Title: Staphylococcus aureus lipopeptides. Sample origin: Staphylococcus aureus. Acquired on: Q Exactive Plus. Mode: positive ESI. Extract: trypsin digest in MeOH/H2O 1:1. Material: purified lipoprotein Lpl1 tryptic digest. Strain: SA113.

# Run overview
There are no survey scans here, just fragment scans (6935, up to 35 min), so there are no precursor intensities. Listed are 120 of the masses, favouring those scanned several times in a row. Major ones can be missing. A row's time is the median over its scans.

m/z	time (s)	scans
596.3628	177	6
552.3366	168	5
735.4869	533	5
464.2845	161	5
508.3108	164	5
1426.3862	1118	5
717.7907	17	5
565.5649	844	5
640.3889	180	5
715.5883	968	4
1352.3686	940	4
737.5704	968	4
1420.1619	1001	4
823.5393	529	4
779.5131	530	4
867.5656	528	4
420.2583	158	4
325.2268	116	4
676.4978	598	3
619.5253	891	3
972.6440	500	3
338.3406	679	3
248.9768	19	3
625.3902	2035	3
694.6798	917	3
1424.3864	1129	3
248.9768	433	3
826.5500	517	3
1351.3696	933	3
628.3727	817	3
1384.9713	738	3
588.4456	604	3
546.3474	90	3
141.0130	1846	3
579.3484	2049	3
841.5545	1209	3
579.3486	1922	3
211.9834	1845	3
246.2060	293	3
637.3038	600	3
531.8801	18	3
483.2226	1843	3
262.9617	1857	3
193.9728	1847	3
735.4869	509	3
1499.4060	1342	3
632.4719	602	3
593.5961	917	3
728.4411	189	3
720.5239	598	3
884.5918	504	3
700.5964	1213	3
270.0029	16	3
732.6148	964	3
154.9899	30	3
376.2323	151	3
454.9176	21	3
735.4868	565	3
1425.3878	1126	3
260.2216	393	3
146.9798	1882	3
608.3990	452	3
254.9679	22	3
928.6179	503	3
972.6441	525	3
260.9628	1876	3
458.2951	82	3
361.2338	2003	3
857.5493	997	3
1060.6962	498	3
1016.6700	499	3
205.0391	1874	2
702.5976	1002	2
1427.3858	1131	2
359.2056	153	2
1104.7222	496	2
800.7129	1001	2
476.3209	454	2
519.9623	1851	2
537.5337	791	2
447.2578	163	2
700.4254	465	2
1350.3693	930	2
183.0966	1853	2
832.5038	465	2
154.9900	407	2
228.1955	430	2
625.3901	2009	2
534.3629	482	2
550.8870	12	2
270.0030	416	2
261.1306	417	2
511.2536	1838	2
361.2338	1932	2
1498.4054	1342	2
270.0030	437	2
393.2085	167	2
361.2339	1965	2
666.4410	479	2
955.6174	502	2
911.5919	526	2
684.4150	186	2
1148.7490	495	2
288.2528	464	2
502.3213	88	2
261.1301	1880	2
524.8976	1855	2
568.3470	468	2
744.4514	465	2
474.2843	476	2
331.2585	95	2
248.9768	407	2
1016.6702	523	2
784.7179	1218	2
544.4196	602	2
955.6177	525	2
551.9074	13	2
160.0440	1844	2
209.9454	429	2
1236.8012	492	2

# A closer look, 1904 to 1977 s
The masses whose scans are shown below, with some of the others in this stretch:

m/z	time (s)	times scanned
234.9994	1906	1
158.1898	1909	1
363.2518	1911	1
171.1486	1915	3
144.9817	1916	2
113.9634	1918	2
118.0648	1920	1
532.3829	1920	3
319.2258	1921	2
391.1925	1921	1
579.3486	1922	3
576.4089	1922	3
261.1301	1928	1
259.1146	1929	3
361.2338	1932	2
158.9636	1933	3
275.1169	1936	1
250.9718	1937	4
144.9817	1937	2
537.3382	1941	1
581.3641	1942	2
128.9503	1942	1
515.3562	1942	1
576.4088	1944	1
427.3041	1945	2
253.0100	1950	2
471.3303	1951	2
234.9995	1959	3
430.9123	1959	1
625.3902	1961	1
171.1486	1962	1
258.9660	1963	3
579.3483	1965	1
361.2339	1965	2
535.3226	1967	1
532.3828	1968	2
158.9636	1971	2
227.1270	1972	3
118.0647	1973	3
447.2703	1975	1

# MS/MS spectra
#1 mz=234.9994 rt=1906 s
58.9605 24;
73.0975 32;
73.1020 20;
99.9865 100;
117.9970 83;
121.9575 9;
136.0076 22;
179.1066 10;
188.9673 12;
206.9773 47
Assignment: Likely inorganic or metal-containing ion. Confidence 0.80.

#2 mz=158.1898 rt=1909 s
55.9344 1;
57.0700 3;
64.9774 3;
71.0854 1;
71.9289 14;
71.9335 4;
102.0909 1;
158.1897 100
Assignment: Ion formula probably C10H24N+.

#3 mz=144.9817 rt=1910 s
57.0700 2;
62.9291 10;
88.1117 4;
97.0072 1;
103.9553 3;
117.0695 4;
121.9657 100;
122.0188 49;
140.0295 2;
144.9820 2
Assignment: Likely inorganic or metal-containing ion. Confidence 0.80.

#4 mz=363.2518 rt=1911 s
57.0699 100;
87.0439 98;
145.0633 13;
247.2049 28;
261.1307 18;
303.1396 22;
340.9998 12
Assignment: Ion formula C22H35O4+; adduct and structure open. Confidence 1.00.
Assigned peaks:
  247.2049 C17H27O+
  145.0633 C10H9O+
  87.0439 C4H7O2+
  57.0699 C4H9+

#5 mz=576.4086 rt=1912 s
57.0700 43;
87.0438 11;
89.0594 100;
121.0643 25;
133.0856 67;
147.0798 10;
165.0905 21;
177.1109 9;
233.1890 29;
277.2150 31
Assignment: Ion formula C30H58NO9+; adduct and structure open. Confidence 1.00.
Assigned peaks:
  277.2150 C18H29O2+
  233.1890 C16H25O+
  177.1109 C8H17O4+
  165.0905 C10H13O2+
  147.0798 C10H11O+
  133.0856 C6H13O3+
  121.0643 C8H9O+
  89.0594 C4H9O2+
  87.0438 C4H7O2+
  57.0700 C4H9+

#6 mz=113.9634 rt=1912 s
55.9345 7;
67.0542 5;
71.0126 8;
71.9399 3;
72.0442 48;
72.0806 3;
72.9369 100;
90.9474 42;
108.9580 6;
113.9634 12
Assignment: Likely inorganic or metal-containing ion. Confidence 0.80.

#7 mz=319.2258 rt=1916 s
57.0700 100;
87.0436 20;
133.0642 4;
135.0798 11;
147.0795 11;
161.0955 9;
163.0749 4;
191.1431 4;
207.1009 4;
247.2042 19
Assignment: Ion formula C20H31O3+; adduct and structure open. Confidence 1.00.
Assigned peaks:
  247.2042 C17H27O+ loss of C3H4O2
  161.0955 C11H13O+
  147.0795 C10H11O+
  135.0798 C9H11O+
  133.0642 C9H9O+
  87.0436 C4H7O2+
  57.0700 C4H9+

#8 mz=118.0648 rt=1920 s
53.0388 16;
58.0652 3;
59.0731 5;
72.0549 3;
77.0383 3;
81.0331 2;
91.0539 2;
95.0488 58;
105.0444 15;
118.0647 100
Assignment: Ion formula probably C8H8N+.

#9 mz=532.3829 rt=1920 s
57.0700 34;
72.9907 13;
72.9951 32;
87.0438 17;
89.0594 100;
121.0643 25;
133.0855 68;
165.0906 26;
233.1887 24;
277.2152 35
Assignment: Likely CC(C)(C)CC(C)(C)c1ccc(OCCOCCOCCOCCOCCOCCOCCO)cc1 (C28H50O8, [M+NH4]+). Confidence 0.77. Class: Benzene and substituted derivatives.
Assigned peaks:
  277.2152 C18H29O2+
  233.1887 C16H25O+
  165.0906 C10H13O2+
  121.0643 C8H9O+
  87.0438 C4H7O2+
  57.0700 C4H9+
Chance of each structure for C28H50O8 [M+NH4]+:
  CC(C)(C)CC(C)(C)c1ccc(OCCOCCOCCOCCOCCOCCOCCO)cc1, p=77%
  other, p=23%

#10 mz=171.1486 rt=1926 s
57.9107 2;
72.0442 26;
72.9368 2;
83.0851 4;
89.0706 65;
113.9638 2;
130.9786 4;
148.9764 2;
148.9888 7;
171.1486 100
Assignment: C9H19N2O+; most likely C9H18N2O as [M+H]+. No structure assigned. Confidence 0.88.
Assigned peaks:
  171.1486 C9H19N2O+ precursor
  89.0706 C3H9N2O+ loss of C6H10
  83.0851 C6H11+ loss of C3H8N2O
  72.0442 C3H6NO+ loss of C6H13N
Chance of each structure for C9H18N2O [M+H]+:
  3-Cyclohexyl-1,1-dimethylurea, CN(C)C(=O)NC1CCCCC1, p=14%
  other, p=86%

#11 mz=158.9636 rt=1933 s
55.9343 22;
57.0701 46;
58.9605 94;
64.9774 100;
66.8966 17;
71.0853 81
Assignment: Unknown.

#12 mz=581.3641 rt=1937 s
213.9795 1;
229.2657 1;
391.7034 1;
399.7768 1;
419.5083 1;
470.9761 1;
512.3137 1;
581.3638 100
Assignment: Ion formula C30H54NaO9+; adduct and structure open. This ion alone may not settle the call.

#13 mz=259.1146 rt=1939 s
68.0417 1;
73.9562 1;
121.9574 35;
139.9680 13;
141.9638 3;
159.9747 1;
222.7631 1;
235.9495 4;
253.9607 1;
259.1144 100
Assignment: Likely inorganic or metal-containing ion. Confidence 0.80.

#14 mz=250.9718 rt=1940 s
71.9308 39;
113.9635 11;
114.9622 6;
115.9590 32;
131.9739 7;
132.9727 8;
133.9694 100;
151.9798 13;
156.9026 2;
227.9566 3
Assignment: Likely inorganic or metal-containing ion. Confidence 0.80.

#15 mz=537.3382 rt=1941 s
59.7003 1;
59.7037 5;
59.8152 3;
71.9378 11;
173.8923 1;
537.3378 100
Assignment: Ion formula C28H50NaO8+; adduct and structure open. This ion alone may not settle the call.

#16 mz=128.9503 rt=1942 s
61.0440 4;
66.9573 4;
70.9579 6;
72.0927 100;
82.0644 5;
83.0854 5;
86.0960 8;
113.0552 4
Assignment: No confident match or formula.

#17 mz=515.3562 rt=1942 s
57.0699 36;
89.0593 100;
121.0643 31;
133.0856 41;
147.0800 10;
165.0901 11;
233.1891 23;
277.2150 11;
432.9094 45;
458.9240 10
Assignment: Tentatively CC(C)(C)CC(C)(C)c1ccc(OCCOCCOCCOCCOCCOCCOCCO)cc1 (C28H50O8, [M+H]+). Confidence 0.69. Class: Benzene and substituted derivatives.
Assigned peaks:
  277.2150 C18H29O2+
  233.1891 C16H25O+
  165.0901 C10H13O2+
  147.0800 C10H11O+
  121.0643 C8H9O+
  57.0699 C4H9+
Chance of each structure for C28H50O8 [M+H]+:
  CC(C)(C)CC(C)(C)c1ccc(OCCOCCOCCOCCOCCOCCOCCO)cc1, p=69%
  other, p=31%

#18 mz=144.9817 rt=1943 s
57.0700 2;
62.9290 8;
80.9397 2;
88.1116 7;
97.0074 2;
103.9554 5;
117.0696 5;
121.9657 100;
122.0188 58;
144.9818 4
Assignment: Likely inorganic or metal-containing ion. Confidence 0.80.

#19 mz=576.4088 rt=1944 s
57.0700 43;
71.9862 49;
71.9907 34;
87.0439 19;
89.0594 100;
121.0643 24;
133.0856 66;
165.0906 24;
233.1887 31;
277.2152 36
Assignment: Tentatively Anapoe-X-114, CC(C)(C)CC(C)(C)c1ccc(OCCOCCOCCOCCOCCOCCOCCOCCO)cc1 or a related isomer (C30H54O9, [M+NH4]+). Confidence 0.52.
Assigned peaks:
  277.2152 C18H29O2+
  233.1887 C16H25O+
  165.0906 C10H13O2+
  133.0856 C6H13O3+
  121.0643 C8H9O+
  89.0594 C4H9O2+
  87.0439 C4H7O2+
  57.0700 C4H9+
Chance of each structure for C30H54O9 [M+NH4]+:
  Anapoe-X-114, CC(C)(C)CC(C)(C)c1ccc(OCCOCCOCCOCCOCCOCCOCCOCCO)cc1, p=31%
  CCCCCCCCc1ccc(OCCOCCOCCOCCOCCOCCOCCOCCO)cc1, p=11%
  other, p=58%

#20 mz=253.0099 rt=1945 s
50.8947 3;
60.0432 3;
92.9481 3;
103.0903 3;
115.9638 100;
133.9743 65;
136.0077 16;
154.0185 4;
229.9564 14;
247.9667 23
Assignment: Likely inorganic or metal-containing ion. Confidence 0.80.

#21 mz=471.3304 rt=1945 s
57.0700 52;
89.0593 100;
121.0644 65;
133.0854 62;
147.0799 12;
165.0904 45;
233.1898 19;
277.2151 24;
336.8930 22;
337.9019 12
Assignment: Tentatively CC(C)(C)CC(C)(C)c1ccc(OCCOCCOCCOCCOCCOCCO)cc1 or a related isomer (C26H46O7, [M+H]+). Confidence 0.53. Class: Benzene and substituted derivatives.
Assigned peaks:
  277.2151 C18H29O2+
  233.1898 C16H25O+
  165.0904 C10H13O2+
  147.0799 C10H11O+
  121.0644 C8H9O+
  57.0700 C4H9+
Chance of each structure for C26H46O7 [M+H]+:
  CC(C)(C)CC(C)(C)c1ccc(OCCOCCOCCOCCOCCOCCO)cc1, p=45%
  other, p=55%

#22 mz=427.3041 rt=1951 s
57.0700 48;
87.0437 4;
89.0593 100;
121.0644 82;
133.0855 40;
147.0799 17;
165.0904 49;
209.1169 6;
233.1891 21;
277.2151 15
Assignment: Tentatively CC(C)(C)CC(C)(C)c1ccc(OCCOCCOCCOCCOCCO)cc1 or a related isomer (C24H42O6, [M+H]+). Confidence 0.52. Class: Benzene and substituted derivatives.
Assigned peaks:
  277.2151 C18H29O2+
  233.1891 C16H25O+
  209.1169 C12H17O3+
  165.0904 C10H13O2+
  147.0799 C10H11O+
  121.0644 C8H9O+
  87.0437 C4H7O2+
  57.0700 C4H9+
Chance of each structure for C24H42O6 [M+H]+:
  CC(C)(C)CC(C)(C)c1ccc(OCCOCCOCCOCCOCCO)cc1, p=40%
  other, p=60%

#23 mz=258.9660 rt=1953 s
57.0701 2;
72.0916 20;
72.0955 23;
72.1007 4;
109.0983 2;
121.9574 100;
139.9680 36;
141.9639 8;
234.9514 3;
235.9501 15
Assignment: Likely inorganic or metal-containing ion. Confidence 0.80.

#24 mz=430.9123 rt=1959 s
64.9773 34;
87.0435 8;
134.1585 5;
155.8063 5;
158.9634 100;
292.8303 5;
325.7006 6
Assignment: Likely salt cluster ion. Confidence 0.65.

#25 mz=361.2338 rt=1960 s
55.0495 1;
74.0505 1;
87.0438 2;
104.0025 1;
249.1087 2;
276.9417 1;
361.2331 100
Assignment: C20H34NaO4+; most likely C20H34O4 as [M+Na]+. No structure assigned.

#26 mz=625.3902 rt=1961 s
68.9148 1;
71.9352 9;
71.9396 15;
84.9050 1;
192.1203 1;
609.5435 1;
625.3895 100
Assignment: Ion formula C32H58NaO10+; adduct and structure open. This ion alone may not settle the call.

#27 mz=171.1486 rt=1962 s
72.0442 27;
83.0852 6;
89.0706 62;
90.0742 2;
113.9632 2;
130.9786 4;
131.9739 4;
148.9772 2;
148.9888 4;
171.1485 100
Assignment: C9H19N2O+; most likely C9H18N2O as [M+H]+. No structure assigned. Confidence 0.89.
Assigned peaks:
  171.1485 C9H19N2O+ precursor
  89.0706 C3H9N2O+ loss of C6H10
  83.0852 C6H11+ loss of C3H8N2O
  72.0442 C3H6NO+ loss of C6H13N
Chance of each structure for C9H18N2O [M+H]+:
  3-Cyclohexyl-1,1-dimethylurea, CN(C)C(=O)NC1CCCCC1, p=14%
  other, p=86%

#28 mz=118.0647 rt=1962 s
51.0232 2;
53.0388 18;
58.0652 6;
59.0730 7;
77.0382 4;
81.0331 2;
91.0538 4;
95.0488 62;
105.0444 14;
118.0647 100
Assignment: Ion formula probably C8H8N+.

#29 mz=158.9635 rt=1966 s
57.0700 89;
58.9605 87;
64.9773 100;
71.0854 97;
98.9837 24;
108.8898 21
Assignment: Not annotated.

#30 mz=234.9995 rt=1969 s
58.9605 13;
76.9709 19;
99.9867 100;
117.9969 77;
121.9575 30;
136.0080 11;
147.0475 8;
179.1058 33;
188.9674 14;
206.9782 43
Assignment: Likely inorganic or metal-containing ion. Confidence 0.80.

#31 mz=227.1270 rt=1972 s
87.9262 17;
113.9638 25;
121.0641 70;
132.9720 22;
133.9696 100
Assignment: C12H19O4+; most likely C12H18O4 as [M+H]+. No structure assigned. Much of the strong signal is not assigned to this ion.

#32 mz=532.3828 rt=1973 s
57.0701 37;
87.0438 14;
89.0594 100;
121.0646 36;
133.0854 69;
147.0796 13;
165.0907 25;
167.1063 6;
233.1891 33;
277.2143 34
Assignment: Likely CC(C)(C)CC(C)(C)c1ccc(OCCOCCOCCOCCOCCOCCOCCO)cc1 (C28H50O8, [M+NH4]+). Confidence 0.78. Class: Benzene and substituted derivatives.
Assigned peaks:
  277.2143 C18H29O2+
  233.1891 C16H25O+
  167.1063 C10H15O2+
  165.0907 C10H13O2+
  147.0796 C10H11O+
  121.0646 C8H9O+
  87.0438 C4H7O2+
  57.0701 C4H9+
Chance of each structure for C28H50O8 [M+NH4]+:
  CC(C)(C)CC(C)(C)c1ccc(OCCOCCOCCOCCOCCOCCOCCO)cc1, p=78%
  other, p=22%

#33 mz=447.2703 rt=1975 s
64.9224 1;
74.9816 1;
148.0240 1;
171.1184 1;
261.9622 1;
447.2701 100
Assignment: Ion formula probably C24H40NaO6+.

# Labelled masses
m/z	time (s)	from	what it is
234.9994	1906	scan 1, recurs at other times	probably an inorganic or metal-containing ion (perhaps background, or a peak's tail)
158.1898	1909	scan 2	tentatively C10H24N+
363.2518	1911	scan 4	C22H35O4+
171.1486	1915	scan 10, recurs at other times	probably C9H18N2O [M+H]+ (perhaps background, or a peak's tail)
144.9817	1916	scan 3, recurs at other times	probably an inorganic or metal-containing ion (perhaps background, or a peak's tail)
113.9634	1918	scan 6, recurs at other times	probably an inorganic or metal-containing ion (perhaps background, or a peak's tail)
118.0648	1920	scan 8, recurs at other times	tentatively C8H8N+ (perhaps background, or a peak's tail)
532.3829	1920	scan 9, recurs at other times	likely CC(C)(C)CC(C)(C)c1ccc(OCCOCCOCCOCCOCCOCCOCCO)cc1, C28H50O8 [M+NH4]+, usually a lab contaminant (perhaps background, or a peak's tail)
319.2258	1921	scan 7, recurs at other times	C20H31O3+ (perhaps background, or a peak's tail)
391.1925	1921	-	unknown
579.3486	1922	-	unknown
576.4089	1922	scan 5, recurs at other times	C30H58NO9+ (perhaps background, or a peak's tail)
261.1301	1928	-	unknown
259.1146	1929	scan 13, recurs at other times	probably an inorganic or metal-containing ion (perhaps background, or a peak's tail)
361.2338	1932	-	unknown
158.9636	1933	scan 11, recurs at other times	unknown (perhaps background, or a peak's tail)
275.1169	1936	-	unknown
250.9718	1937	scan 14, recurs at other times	probably an inorganic or metal-containing ion (perhaps background, or a peak's tail)
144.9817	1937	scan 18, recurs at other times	probably an inorganic or metal-containing ion (perhaps background, or a peak's tail)
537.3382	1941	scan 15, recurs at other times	probably C28H50NaO8+ (perhaps background, or a peak's tail)
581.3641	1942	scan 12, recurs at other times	probably C30H54NaO9+ (perhaps background, or a peak's tail)
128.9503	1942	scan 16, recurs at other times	unknown (perhaps background, or a peak's tail)
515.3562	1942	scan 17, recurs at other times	tentatively CC(C)(C)CC(C)(C)c1ccc(OCCOCCOCCOCCOCCOCCOCCO)cc1, C28H50O8 [M+H]+, usually a lab contaminant (perhaps background, or a peak's tail)
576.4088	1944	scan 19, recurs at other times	tentatively Anapoe-X-114 or an isomer, C30H54O9 [M+NH4]+, usually a lab contaminant (perhaps background, or a peak's tail)
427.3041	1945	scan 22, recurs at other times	tentatively CC(C)(C)CC(C)(C)c1ccc(OCCOCCOCCOCCOCCO)cc1 or an isomer, C24H42O6 [M+H]+, usually a lab contaminant (perhaps background, or a peak's tail)
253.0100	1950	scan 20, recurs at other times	probably an inorganic or metal-containing ion (perhaps background, or a peak's tail)
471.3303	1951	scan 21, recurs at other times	tentatively CC(C)(C)CC(C)(C)c1ccc(OCCOCCOCCOCCOCCOCCO)cc1 or an isomer, C26H46O7 [M+H]+, usually a lab contaminant (perhaps background, or a peak's tail)
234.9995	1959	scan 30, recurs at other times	probably an inorganic or metal-containing ion (perhaps background, or a peak's tail)
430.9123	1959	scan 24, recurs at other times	probably a salt cluster ion (perhaps background, or a peak's tail)
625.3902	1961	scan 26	probably C32H58NaO10+
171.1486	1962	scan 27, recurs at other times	probably C9H18N2O [M+H]+ (perhaps background, or a peak's tail)
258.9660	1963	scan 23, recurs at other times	probably an inorganic or metal-containing ion (perhaps background, or a peak's tail)
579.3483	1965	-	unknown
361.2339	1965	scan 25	probably C20H34O4 [M+Na]+
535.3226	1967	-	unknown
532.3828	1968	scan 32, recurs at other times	likely CC(C)(C)CC(C)(C)c1ccc(OCCOCCOCCOCCOCCOCCOCCO)cc1, C28H50O8 [M+NH4]+, usually a lab contaminant (perhaps background, or a peak's tail)
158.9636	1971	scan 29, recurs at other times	unknown (perhaps background, or a peak's tail)
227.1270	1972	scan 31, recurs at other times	probably C12H18O4 [M+H]+ (the spectrum may be mixed) (perhaps background, or a peak's tail)
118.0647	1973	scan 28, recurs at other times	tentatively C8H8N+ (perhaps background, or a peak's tail)
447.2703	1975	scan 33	tentatively C24H40NaO6+